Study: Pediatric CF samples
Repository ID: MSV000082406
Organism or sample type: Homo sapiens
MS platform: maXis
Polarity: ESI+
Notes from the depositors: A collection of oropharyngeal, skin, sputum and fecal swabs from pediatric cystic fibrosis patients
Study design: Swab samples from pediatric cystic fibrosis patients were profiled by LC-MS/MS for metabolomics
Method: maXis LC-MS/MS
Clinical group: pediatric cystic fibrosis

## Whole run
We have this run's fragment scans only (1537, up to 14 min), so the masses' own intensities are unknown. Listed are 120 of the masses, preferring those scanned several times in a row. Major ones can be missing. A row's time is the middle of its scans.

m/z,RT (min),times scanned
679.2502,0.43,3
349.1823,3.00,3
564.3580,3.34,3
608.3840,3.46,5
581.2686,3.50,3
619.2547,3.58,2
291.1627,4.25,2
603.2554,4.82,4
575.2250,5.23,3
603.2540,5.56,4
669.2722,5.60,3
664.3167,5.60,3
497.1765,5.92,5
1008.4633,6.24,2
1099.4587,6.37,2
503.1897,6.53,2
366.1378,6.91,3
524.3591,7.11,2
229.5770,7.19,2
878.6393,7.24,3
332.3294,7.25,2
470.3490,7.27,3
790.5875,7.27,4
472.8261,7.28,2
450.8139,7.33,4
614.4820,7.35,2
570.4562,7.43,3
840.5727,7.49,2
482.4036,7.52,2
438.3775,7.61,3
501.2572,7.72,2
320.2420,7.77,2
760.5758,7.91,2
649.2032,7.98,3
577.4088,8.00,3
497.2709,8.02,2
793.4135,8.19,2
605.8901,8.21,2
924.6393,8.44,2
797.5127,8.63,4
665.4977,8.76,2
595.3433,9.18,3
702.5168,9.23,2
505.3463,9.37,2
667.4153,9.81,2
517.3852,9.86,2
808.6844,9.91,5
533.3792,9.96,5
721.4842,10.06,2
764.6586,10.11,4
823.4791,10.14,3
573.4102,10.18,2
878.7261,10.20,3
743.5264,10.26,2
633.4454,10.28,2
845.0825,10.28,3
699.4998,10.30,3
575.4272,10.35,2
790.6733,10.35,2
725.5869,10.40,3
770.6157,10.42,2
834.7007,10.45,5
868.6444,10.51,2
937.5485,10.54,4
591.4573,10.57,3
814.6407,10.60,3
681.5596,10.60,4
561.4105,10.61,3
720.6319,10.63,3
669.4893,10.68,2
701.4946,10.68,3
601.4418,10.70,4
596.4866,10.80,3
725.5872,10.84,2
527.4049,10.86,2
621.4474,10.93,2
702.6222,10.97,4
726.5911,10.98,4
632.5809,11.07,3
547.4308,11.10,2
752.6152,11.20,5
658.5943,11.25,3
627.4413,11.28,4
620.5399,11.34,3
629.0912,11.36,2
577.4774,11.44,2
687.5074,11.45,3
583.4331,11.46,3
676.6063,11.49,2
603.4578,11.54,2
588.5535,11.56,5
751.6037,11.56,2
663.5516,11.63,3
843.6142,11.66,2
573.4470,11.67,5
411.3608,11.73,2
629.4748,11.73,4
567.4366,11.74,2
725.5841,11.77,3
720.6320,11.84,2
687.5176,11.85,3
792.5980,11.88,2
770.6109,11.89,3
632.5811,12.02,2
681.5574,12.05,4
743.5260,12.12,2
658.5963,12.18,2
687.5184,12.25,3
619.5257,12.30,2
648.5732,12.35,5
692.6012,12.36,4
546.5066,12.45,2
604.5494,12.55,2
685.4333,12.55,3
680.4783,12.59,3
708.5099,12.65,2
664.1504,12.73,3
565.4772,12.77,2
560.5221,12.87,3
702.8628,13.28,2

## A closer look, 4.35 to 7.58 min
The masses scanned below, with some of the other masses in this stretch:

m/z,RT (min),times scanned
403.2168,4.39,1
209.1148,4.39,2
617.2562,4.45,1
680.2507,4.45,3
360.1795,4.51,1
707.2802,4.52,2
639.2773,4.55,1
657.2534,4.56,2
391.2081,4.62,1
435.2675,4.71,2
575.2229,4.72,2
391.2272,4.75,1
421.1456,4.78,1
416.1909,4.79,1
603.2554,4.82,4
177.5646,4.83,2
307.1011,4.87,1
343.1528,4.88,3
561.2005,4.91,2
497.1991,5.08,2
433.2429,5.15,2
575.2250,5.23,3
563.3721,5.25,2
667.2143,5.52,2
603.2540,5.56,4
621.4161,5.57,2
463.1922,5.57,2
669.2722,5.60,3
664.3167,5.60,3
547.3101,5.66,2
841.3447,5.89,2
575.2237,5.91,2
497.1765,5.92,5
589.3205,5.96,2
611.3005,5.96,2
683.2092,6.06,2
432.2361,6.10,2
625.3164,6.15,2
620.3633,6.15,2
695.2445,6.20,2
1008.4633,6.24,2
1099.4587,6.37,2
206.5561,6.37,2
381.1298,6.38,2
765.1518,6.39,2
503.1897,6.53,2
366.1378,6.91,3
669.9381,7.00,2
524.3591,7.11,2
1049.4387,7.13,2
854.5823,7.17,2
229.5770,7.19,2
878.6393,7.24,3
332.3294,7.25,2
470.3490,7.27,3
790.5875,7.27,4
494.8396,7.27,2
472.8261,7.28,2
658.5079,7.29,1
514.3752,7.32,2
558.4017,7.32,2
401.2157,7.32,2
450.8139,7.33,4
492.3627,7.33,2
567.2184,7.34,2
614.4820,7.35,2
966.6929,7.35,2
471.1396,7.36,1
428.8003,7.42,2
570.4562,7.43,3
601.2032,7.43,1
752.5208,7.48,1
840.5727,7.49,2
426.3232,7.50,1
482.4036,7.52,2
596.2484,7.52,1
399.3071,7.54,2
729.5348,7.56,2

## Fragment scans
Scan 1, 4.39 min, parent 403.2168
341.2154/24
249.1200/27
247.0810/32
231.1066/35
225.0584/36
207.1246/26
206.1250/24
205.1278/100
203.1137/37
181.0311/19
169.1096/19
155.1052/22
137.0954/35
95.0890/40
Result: Not annotated.

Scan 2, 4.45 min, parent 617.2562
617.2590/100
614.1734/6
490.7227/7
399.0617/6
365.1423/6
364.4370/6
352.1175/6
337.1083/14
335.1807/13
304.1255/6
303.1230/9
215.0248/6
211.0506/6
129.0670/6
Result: Ion formula probably C30H42NaO12+. A better scan would help confirm this.

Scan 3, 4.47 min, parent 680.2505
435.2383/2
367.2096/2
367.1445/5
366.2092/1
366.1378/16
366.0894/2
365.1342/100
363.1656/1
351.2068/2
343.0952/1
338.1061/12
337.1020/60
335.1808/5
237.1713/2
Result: Formula candidates: C30H43NNaO15+, score 0.27.

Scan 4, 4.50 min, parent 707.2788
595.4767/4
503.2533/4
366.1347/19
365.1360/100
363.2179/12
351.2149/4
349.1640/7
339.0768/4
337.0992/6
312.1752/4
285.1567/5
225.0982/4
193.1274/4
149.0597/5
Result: Formula candidates: C37H43N2O12+, score 0.09.

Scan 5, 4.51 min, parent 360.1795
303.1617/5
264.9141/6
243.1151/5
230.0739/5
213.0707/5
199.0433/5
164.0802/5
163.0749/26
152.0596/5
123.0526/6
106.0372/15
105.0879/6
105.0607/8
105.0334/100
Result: Ion formula probably C20H26NO5+. (p = 0.89).
Peaks: 105.0334 = C7H5O+; 163.0749 = C10H11O2+; 243.1151 = C19H15+

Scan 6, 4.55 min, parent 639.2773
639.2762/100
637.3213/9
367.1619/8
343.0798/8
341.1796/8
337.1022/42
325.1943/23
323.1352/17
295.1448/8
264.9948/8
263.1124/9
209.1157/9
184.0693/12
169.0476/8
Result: Ion formula probably C33H44NaO11+. This ion alone may not settle the call. (p = 0.56).
Peaks: 169.0476 = C6H10NaO4+; 209.1157 = C12H17O3+; 263.1124 = C11H19O7+; 264.9948 = C9H6NaO8+; 325.1943 = C25H25+; 337.1022 = C18H18NaO5+; 341.1796 = C14H29O9+; 343.0798 = C18H15O7+; 639.2762 = C33H44NaO11+ (precursor)

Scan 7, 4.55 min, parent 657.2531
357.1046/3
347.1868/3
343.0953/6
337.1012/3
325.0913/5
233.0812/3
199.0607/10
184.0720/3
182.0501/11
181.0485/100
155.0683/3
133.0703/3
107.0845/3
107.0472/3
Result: Ion formula probably C34H41O13+. (p = 0.83).
Peaks: 181.0485 = C9H9O4+; 325.0913 = C15H17O8+; 343.0953 = C22H15O4+

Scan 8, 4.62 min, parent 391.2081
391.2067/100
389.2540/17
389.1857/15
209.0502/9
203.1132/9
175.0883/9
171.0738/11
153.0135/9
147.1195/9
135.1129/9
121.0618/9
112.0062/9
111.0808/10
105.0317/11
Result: Ion formula probably C20H32NaO6+. A better scan would help confirm this.

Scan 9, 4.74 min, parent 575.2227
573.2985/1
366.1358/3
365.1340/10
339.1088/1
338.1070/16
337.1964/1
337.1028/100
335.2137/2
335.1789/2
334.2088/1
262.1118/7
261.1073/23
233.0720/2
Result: Ion formula probably C31H36NaO9+. (p = 0.60).
Peaks: 337.1028 = C18H18NaO5+; 365.1340 = C20H22NaO5+

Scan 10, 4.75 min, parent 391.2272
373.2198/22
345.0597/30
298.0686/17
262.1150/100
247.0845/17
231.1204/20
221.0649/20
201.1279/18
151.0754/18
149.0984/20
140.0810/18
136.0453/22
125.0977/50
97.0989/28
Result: Fragments with one fitting formula: 151.0754 C9H11O2+, 140.0810 C6H10N3O+.

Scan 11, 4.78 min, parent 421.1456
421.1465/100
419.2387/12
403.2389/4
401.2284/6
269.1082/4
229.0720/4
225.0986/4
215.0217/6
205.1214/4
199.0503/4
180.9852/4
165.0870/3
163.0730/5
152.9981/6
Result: Ion formula probably C19H26NaO9+. A better scan would help confirm this.

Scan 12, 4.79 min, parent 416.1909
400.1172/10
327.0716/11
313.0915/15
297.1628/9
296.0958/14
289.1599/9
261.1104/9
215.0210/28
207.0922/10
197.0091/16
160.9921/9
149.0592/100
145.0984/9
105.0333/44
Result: Ion formula probably C19H30NO9+. A better scan would help confirm this. (p = 0.71).
Peaks: 105.0333 = C7H5O+; 149.0592 = C9H9O2+; 296.0958 = C10H18NO9+; 313.0915 = C14H17O8+

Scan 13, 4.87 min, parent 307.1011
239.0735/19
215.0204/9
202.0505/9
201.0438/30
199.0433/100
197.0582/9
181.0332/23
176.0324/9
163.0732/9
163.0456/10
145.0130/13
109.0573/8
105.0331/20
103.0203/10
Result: Fragments with one fitting formula: 145.0130 C5H5O5+.

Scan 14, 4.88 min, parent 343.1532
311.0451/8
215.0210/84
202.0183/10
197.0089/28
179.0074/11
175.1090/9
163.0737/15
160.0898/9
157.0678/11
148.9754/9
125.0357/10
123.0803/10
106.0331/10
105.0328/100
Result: Ion C20H23O5+, likely [M+H]+ of C20H22O5; structure open. Some main peaks are unassigned, so the spectrum may be mixed.

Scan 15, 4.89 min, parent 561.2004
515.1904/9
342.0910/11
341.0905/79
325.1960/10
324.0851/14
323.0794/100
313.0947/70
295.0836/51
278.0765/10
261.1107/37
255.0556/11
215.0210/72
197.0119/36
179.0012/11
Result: Ion formula probably C29H29F4N2O5+. A better scan would help confirm this. (p = 0.61).
Candidates for C29H28F4N2O5 [M+H]+, with the chance of each: COCCCOC(=O)Cc1ccc(C)cc1OCc1cc(-c2ccnc(CN)c2F)c2occ(C(F)(F)F)c2c1 0.16; none of these 0.84
Peaks: 261.1107 = C15H17O4+

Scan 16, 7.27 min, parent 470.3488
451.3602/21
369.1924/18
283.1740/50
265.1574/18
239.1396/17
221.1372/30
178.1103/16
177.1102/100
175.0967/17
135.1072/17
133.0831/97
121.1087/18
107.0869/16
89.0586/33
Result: Fragments with one fitting formula: 89.0586 C4H9O2+. Commonly read as 89.0586 (polyethylene glycol unit), though other structures fit.

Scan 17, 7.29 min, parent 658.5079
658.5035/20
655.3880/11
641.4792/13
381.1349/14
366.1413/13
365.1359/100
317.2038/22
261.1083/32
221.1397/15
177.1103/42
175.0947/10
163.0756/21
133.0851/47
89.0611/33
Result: Ion C33H72NO11+, likely [M+NH4]+ of C33H68O11; structure open. Some main peaks are unassigned, so the spectrum may be mixed.

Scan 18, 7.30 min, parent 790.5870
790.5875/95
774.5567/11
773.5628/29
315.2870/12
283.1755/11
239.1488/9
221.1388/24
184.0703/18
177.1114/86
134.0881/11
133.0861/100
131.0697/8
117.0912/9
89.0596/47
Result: Ion formula probably C39H84NO14+. (p = 0.67).
Candidates for C39H80O14 [M+NH4]+, with the chance of each: CCCCCCCCCCCCCOCCOCCOCCOCCOCCOCCOCCOCCOCCOCCOCCOCCOCCO 0.22; CC(C)CCCCCCCCCCOCCOCCOCCOCCOCCOCCOCCOCCOCCOCCOCCOCCOCCO 0.04; none of these 0.74
Peaks: 89.0596 = C4H9O2+; 117.0912 = C6H13O2+; 131.0697 = C6H11O3+; 133.0861 = C6H13O3+; 177.1114 = C8H17O4+; 221.1388 = C10H21O5+; 239.1488 = C10H23O6+; 283.1755 = C12H27O7+; 315.2870 = C19H39O3+; 773.5628 = C39H81O14+ (NH3 lost); 774.5567 = C38H80NO14+ (CH4 lost); 790.5875 = C39H84NO14+ (precursor)

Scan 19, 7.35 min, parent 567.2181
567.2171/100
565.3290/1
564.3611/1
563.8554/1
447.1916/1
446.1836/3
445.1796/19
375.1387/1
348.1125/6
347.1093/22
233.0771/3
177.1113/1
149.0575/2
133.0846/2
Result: Ion C29H36NaO10+, likely [M+Na]+ of C29H36O10; structure open.

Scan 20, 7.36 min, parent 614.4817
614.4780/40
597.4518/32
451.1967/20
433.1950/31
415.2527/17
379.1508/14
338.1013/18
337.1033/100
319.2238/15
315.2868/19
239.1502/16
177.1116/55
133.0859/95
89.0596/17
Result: Ion C31H68NO10+, likely [M+NH4]+ of C31H64O10; structure open.

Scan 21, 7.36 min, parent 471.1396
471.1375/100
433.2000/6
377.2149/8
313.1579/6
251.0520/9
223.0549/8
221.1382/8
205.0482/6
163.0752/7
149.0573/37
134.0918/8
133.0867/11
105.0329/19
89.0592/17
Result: Ion formula probably C23H28KO8+. A better scan would help confirm this.

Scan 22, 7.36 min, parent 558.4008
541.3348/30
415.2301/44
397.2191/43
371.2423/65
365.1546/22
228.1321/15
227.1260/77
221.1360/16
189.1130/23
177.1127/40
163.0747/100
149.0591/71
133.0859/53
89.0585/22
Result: Fragments with one fitting formula: 133.0859 C6H13O3+. Commonly read as 133.0859 (polyethylene glycol unit), though other structures fit.

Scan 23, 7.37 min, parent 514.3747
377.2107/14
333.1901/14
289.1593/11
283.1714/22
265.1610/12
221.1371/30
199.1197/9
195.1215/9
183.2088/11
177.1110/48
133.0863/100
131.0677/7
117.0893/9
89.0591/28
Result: Fragments with one fitting formula: 133.0863 C6H13O3+, 89.0591 C4H9O2+. Commonly read as 133.0863 (polyethylene glycol unit), 89.0591 (polyethylene glycol unit), though other structures fit.

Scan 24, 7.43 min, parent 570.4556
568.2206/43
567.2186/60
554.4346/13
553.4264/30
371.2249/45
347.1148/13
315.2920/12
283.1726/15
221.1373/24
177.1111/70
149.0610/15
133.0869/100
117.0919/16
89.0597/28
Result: Ion formula probably C29H64NO9+. A better scan would help confirm this.

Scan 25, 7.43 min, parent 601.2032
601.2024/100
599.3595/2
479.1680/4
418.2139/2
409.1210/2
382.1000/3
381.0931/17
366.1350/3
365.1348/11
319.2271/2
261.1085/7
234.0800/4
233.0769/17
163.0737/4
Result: Ion formula probably C32H34NaO10+. A better scan would help confirm this. (p = 0.81).
Peaks: 233.0769 = C11H14NaO4+; 261.1085 = C13H18NaO4+; 365.1348 = C20H22NaO5+; 381.0931 = C19H18NaO7+; 382.1000 = C19H19NaO7+•; 601.2024 = C32H34NaO10+ (precursor)

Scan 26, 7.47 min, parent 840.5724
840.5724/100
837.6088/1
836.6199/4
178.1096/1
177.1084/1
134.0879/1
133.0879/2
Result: Ion formula probably C46H83NO10P+. A better scan would help confirm this.

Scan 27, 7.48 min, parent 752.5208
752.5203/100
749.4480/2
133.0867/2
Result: Ion formula probably C42H75NO8P+. A better scan would help confirm this.

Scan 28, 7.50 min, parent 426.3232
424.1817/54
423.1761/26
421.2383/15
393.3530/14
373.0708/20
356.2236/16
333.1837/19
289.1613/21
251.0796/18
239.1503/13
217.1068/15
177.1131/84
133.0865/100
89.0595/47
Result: Fragments with one fitting formula: 89.0595 C4H9O2+. Commonly read as 89.0595 (polyethylene glycol unit), though other structures fit.

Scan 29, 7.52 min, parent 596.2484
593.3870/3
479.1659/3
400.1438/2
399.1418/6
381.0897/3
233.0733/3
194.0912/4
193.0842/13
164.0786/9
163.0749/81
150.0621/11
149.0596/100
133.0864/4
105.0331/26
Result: Ion C32H38NO10+, likely [M+NH4]+ of C32H34O10; structure open. (p = 0.90).
Peaks: 105.0331 = C7H5O+; 149.0596 = C9H9O2+; 163.0749 = C10H11O2+; 399.1418 = C22H23O7+

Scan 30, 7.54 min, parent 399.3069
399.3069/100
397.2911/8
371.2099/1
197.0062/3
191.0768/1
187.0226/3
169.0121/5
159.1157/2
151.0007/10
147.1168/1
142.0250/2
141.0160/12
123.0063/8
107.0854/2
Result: Fragments with one fitting formula: 159.1157 C12H15+, 147.1168 C11H15+, 107.0854 C8H11+.

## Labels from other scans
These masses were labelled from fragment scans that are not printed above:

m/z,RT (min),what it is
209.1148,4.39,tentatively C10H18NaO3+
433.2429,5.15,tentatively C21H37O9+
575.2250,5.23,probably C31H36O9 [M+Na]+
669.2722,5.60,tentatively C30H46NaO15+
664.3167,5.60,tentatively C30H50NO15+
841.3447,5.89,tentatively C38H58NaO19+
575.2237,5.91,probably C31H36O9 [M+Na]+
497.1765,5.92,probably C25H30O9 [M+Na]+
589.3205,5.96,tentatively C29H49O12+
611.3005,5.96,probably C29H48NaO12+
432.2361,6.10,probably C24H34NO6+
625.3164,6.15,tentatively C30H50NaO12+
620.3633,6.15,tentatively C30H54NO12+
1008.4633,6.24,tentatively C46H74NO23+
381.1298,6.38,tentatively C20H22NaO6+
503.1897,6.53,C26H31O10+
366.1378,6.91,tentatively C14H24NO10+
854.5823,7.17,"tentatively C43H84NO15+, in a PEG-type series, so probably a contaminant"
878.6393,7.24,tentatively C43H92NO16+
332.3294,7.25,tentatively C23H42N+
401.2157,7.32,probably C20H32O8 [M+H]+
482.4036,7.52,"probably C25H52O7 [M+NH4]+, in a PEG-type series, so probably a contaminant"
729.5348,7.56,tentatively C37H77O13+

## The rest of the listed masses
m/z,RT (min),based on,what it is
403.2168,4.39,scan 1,not assigned
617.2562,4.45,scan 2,tentatively C30H42NaO12+
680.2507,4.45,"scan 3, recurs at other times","not assigned (perhaps background, or a peak's tail)"
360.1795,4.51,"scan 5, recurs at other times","tentatively C20H26NO5+ (perhaps background, or a peak's tail)"
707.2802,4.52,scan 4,not assigned
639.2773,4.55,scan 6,tentatively C33H44NaO11+
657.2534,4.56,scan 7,tentatively C34H41O13+
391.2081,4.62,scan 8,tentatively C20H32NaO6+
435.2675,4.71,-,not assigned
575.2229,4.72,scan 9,tentatively C31H36NaO9+
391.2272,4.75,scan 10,not assigned
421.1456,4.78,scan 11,tentatively C19H26NaO9+
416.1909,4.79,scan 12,tentatively C19H30NO9+
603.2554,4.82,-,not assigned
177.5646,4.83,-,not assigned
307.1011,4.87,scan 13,not assigned
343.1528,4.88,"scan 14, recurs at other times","probably C20H22O5 [M+H]+ (the spectrum may be mixed) (perhaps background, or a peak's tail)"
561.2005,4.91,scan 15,tentatively C29H29F4N2O5+
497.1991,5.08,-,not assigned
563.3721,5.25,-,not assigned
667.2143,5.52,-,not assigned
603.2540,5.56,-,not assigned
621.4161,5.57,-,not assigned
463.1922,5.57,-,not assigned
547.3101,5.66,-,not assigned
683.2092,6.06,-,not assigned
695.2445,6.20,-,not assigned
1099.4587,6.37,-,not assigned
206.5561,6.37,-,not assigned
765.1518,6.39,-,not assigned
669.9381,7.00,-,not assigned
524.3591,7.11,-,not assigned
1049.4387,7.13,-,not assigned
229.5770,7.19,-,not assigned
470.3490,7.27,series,"likely an ethoxylated polymer, in a series with steps of C2H4O"
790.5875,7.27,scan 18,tentatively C39H84NO14+
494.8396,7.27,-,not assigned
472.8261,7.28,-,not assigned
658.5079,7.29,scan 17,"probably C33H68O11 [M+NH4]+ (the spectrum may be mixed), in a PEG-type series, so probably a contaminant"
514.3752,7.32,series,"likely an ethoxylated polymer, in a series with steps of C2H4O"
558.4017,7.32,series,"likely an ethoxylated polymer, in a series with steps of C2H4O"
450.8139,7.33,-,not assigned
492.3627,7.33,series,"likely an ethoxylated polymer, in a series with steps of C2H4O"
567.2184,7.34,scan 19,probably C29H36O10 [M+Na]+
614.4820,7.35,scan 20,"probably C31H64O10 [M+NH4]+, in a PEG-type series, so probably a contaminant"
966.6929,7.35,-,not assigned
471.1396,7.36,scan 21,tentatively C23H28KO8+
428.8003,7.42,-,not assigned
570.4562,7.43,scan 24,"tentatively C29H64NO9+, in a PEG-type series, so probably a contaminant"
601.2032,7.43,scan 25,tentatively C32H34NaO10+
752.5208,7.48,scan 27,tentatively C42H75NO8P+
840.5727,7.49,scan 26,tentatively C46H83NO10P+
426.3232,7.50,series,"likely an ethoxylated polymer, in a series with steps of C2H4O"
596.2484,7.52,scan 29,probably C32H34O10 [M+NH4]+
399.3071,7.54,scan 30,not assigned